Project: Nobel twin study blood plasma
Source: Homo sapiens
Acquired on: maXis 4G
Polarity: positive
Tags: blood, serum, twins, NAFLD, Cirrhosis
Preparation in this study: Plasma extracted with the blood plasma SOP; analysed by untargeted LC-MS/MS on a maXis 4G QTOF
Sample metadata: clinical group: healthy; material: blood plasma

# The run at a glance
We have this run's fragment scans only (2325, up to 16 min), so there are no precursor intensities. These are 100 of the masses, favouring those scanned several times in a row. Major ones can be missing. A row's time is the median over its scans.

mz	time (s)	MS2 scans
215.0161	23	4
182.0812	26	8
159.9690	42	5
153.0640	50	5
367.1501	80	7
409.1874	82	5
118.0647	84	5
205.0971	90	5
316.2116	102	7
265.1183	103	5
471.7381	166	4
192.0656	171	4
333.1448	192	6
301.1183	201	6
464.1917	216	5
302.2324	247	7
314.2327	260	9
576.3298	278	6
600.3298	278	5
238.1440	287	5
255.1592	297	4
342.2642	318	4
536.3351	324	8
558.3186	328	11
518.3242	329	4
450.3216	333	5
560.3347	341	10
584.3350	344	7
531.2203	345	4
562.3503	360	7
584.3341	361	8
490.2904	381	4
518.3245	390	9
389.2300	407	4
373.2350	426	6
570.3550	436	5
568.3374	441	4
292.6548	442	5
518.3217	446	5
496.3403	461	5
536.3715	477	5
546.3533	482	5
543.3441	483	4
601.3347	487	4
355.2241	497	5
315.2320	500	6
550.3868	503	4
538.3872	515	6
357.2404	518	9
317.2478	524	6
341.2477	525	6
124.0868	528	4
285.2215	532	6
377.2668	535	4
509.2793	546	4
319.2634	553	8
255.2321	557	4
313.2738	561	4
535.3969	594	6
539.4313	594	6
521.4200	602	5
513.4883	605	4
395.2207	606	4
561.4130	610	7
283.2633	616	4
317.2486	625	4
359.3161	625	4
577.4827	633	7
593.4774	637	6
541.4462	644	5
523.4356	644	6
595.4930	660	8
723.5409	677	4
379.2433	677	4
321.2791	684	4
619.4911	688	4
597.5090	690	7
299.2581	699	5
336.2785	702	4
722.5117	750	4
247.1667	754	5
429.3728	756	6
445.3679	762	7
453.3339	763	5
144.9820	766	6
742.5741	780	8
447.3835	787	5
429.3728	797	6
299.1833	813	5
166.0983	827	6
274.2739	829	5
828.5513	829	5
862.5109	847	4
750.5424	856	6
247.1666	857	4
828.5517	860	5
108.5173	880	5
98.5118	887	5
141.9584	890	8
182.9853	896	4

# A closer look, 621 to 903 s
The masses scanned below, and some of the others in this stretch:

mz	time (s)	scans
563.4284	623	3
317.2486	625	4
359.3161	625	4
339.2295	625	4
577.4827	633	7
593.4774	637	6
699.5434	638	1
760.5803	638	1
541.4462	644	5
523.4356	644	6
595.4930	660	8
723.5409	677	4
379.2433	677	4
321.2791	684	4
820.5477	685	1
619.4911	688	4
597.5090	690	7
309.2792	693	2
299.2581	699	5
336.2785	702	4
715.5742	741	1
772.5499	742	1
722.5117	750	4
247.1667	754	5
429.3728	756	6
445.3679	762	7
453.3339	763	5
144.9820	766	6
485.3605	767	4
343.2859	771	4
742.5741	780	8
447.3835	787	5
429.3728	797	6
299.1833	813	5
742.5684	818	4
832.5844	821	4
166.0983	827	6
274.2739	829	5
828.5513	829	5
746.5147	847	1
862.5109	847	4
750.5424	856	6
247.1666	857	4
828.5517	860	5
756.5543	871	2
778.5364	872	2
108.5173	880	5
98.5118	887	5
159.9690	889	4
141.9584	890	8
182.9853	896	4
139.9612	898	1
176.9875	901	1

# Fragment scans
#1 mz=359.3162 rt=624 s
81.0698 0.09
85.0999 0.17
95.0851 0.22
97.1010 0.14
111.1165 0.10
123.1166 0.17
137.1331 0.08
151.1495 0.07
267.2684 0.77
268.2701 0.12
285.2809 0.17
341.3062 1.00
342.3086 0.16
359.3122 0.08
The ion is C21H43O4+. A better scan would help confirm this.

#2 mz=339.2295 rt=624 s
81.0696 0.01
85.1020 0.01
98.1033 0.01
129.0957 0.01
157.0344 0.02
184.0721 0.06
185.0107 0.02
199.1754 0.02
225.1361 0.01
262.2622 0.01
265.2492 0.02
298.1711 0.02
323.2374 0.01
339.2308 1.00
Fragments with one fitting formula: 81.0696 C6H9+.

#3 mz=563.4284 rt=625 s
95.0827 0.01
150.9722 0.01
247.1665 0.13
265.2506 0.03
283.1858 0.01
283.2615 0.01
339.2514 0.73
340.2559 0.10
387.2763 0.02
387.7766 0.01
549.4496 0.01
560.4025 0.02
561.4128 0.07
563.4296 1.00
Best ion formula, uncertain: C32H60NaO6+. (p = 0.59).
Peak assignments:
- m/z 247.1665 C14H24NaO2+
- m/z 265.2506 C16H34NaO+
- m/z 563.4296 C32H60NaO6+ (precursor)

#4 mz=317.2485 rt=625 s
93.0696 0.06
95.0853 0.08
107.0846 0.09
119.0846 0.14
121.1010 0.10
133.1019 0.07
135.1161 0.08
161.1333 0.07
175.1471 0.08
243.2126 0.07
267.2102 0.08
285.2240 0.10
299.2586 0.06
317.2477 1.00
A weak lead: FA 20:5 methyl ester, C21H32O2, [M+H]+.

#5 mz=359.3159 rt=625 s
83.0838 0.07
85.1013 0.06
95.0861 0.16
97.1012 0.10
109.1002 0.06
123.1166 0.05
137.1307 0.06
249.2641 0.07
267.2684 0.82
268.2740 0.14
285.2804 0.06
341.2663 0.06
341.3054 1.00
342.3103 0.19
A weak lead: MG 18:0, C21H42O4, [M+H]+. A better scan would help confirm this. (p = 0.52).
Peak assignments:
- m/z 85.1013 C6H13+
- m/z 95.0861 C7H11+
- m/z 97.1012 C7H13+
- m/z 109.1002 C8H13+
- m/z 123.1166 C9H15+
- m/z 267.2684 C18H35O+ (loss of C3H8O3)
- m/z 341.3054 C21H41O3+ (loss of H2O)

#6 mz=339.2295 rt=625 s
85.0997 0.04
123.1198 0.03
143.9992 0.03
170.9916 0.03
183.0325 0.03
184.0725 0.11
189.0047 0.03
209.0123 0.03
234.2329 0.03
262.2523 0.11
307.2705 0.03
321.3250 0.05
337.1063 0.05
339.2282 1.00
Comes out with scan 4, and the two masses fit one molecule, C21H32O2, as [M+H]+ there and [M+Na]+ here. Without that clue: No confident match or formula.

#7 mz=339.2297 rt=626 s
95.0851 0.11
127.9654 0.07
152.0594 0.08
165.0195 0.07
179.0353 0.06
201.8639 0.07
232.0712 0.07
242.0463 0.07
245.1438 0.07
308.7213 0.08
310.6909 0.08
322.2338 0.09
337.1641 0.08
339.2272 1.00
Appears at about the same time as scan 4, and together they fit one molecule, C21H32O2, as [M+H]+ there and [M+Na]+ here. So this ion is probably C21H32NaO2+.

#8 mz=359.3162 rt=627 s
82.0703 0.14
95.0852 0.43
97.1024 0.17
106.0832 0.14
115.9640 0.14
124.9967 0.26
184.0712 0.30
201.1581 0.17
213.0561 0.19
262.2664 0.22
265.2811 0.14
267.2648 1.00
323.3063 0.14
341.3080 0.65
Fragments with one fitting formula: 95.0852 C7H11+.

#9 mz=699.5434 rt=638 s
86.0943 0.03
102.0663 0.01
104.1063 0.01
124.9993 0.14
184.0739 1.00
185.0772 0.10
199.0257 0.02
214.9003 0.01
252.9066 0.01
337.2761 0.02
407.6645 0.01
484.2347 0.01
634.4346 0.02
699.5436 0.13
Fragments are those of a sphingomyelin. Mass fits SM 34:3;O2, C39H75N2O6P, as [M+H]+.
Peak assignments:
- m/z 124.9993 C2H6O4P+
- m/z 184.0739 C5H15NO4P+
- m/z 699.5436 C39H76N2O6P+ (precursor)

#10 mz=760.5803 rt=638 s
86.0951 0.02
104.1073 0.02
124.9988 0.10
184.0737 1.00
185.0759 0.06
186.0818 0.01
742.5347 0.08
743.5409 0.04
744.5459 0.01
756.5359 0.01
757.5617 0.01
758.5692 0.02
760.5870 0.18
Probably PC 34:2, C42H80NO8P, as [M+H]+. What was isolated is the M+2 isotope of that ion. (p = 0.73)

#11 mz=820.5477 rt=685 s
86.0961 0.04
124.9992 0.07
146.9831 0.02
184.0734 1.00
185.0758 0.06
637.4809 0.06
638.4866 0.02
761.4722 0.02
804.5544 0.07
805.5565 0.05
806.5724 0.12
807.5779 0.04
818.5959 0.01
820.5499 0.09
The ion is C44H80NNaO9P+. Another ion of the same compound would help confirm this. (p = 0.97).
Peak assignments:
- m/z 86.0961 C5H12N+
- m/z 820.5499 C44H80NNaO9P+ (precursor)

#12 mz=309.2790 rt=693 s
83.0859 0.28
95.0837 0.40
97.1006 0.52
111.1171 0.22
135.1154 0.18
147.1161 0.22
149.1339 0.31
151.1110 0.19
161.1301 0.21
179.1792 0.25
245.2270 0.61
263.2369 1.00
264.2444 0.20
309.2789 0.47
C20H37O2+; most likely C20H36O2 as [M+H]+. No structure assigned. (p = 0.93).
Peak assignments:
- m/z 83.0859 C6H11+
- m/z 97.1006 C7H13+
- m/z 111.1171 C8H15+ (loss of C12H22O2)
- m/z 147.1161 C11H15+
- m/z 151.1110 C10H15O+ (loss of C10H22O)
- m/z 179.1792 C13H23+ (loss of C7H14O2)
- m/z 245.2270 C18H29+
- m/z 263.2369 C18H31O+ (loss of C2H6O)
- m/z 309.2789 C20H37O2+ (precursor)

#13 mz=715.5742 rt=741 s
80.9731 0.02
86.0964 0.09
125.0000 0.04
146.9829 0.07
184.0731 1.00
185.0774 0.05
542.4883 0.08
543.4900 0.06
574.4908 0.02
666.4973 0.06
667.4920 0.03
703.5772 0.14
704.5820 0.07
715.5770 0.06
Probably SM 35:2;O2, C40H79N2O6P, as [M+H]+. (p = 0.81).
Peak assignments:
- m/z 86.0964 C5H12N+
- m/z 125.0000 C2H6O4P+
- m/z 184.0731 C5H15NO4P+
- m/z 543.4900 C33H68O3P+ (loss of C7H12N2O3)
- m/z 715.5770 C40H80N2O6P+ (precursor)

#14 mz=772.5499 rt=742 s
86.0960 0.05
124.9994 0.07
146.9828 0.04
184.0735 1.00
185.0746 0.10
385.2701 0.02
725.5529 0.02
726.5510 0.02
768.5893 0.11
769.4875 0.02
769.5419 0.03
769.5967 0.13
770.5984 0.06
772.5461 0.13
Probably PC 34:3;O, C42H78NO9P, as [M+H]+. (p = 0.83).
Peak assignments:
- m/z 86.0960 C5H12N+
- m/z 124.9994 C2H6O4P+
- m/z 184.0735 C5H15NO4P+
- m/z 772.5461 C42H79NO9P+ (precursor)

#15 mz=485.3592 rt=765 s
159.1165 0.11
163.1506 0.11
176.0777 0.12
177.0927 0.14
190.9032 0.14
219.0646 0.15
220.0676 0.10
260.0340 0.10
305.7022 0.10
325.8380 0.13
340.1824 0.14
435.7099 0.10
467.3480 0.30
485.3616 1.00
Mass differences fit H2O to 467.3480. Fragments with one fitting formula: 159.1165 C12H15+.

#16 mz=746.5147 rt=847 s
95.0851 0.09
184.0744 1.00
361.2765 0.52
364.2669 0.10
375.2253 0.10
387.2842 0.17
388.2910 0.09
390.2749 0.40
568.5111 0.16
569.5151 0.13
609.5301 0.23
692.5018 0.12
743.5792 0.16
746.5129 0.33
Best ion formula, uncertain: C43H73NO7P+. A better scan would help confirm this. (p = 0.72).
Peak assignments:
- m/z 95.0851 C7H11+
- m/z 361.2765 C26H35N+•
- m/z 390.2749 C20H41NO4P+
- m/z 692.5018 C40H71NO6P+ (loss of C3H2O)
- m/z 746.5129 C43H73NO7P+ (precursor)

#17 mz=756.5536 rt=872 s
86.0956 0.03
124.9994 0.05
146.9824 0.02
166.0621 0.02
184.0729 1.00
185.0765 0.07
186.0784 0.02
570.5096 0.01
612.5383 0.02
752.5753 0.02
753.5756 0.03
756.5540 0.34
[M+H]+ of PC 34:3, C42H78NO8P (rule-based lipid annotation).
Peak assignments:
- m/z 124.9994 C2H6O4P+
- m/z 184.0729 C5H15NO4P+
- m/z 756.5540 C42H79NO8P+ (precursor)

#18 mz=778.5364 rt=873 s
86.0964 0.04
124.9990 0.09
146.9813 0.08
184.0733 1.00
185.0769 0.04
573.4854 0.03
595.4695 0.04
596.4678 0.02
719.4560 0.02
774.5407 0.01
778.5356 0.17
Elutes with scan 17, and the two masses fit one molecule, C42H78NO8P, as [M+H]+ there and [M+Na]+ here. That would make the ion C42H78NNaO8P+.
Peak assignments:
- m/z 86.0964 C5H12N+
- m/z 146.9813 C2H5NaO4P+
- m/z 778.5356 C42H78NNaO8P+ (precursor)

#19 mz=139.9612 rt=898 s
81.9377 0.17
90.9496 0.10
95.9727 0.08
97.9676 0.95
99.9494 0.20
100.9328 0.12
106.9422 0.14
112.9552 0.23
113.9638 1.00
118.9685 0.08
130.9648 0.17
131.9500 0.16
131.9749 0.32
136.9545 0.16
Reads as inorganic or metal-containing ion. (p = 0.65)

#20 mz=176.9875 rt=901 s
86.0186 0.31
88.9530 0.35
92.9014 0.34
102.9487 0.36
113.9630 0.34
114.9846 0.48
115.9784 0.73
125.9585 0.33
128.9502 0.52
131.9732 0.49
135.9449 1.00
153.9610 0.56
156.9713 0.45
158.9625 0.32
Reads as inorganic or metal-containing ion. (p = 0.65)

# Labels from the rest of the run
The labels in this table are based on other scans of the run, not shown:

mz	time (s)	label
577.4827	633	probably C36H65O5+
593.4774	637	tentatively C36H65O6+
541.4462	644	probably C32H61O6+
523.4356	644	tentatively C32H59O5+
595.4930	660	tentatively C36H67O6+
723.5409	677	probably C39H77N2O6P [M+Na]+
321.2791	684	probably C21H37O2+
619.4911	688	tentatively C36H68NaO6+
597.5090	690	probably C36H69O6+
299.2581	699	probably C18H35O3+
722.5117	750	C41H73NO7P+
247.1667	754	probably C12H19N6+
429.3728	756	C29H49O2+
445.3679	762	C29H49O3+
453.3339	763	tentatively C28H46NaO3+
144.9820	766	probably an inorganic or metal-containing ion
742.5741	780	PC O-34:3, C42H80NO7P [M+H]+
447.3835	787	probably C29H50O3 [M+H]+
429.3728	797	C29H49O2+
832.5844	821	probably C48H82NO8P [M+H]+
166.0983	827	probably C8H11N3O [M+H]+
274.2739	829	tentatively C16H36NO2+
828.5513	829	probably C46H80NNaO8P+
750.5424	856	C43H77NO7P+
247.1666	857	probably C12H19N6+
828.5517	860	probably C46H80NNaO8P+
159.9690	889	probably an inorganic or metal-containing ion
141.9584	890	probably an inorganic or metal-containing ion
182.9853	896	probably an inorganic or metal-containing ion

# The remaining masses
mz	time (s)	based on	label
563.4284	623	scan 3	tentatively C32H60NaO6+
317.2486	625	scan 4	tentatively FA 20:5 methyl ester, C21H32O2 [M+H]+
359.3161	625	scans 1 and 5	tentatively MG 18:0, C21H42O4 [M+H]+
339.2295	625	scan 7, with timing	probably [M+Na]+ of the molecule that gives 317.2486 (tentatively FA 20:5 methyl ester)
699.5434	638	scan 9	SM 34:3;O2, C39H75N2O6P [M+H]+
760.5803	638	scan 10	perhaps an isotope peak of C42H81NO8P+
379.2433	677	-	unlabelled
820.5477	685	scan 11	probably C44H80NNaO9P+
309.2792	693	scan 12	probably C20H36O2 [M+H]+
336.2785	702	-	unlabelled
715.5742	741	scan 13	likely SM 35:2;O2, C40H79N2O6P [M+H]+
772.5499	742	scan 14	likely PC 34:3;O, C42H78NO9P [M+H]+
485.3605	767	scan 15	unlabelled
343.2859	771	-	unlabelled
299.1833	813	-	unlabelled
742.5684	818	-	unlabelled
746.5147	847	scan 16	tentatively C43H73NO7P+
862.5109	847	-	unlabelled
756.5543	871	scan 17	PC 34:3, C42H78NO8P [M+H]+
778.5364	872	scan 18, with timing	probably [M+Na]+ of the molecule that gives 756.5543 (PC 34:3)
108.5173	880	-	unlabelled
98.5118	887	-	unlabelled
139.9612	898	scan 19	probably an inorganic or metal-containing ion
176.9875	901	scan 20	probably an inorganic or metal-containing ion

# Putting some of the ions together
- At 625 s, 2 masses probably come from one molecule, tentatively FA 20:5 methyl ester (C21H32O2): 317.2486 [M+H]+ and 339.2295 [M+Na]+.
- At 871 s, 2 masses probably come from one molecule, PC 34:3 (C42H78NO8P): 756.5543 [M+H]+ and 778.5364 [M+Na]+.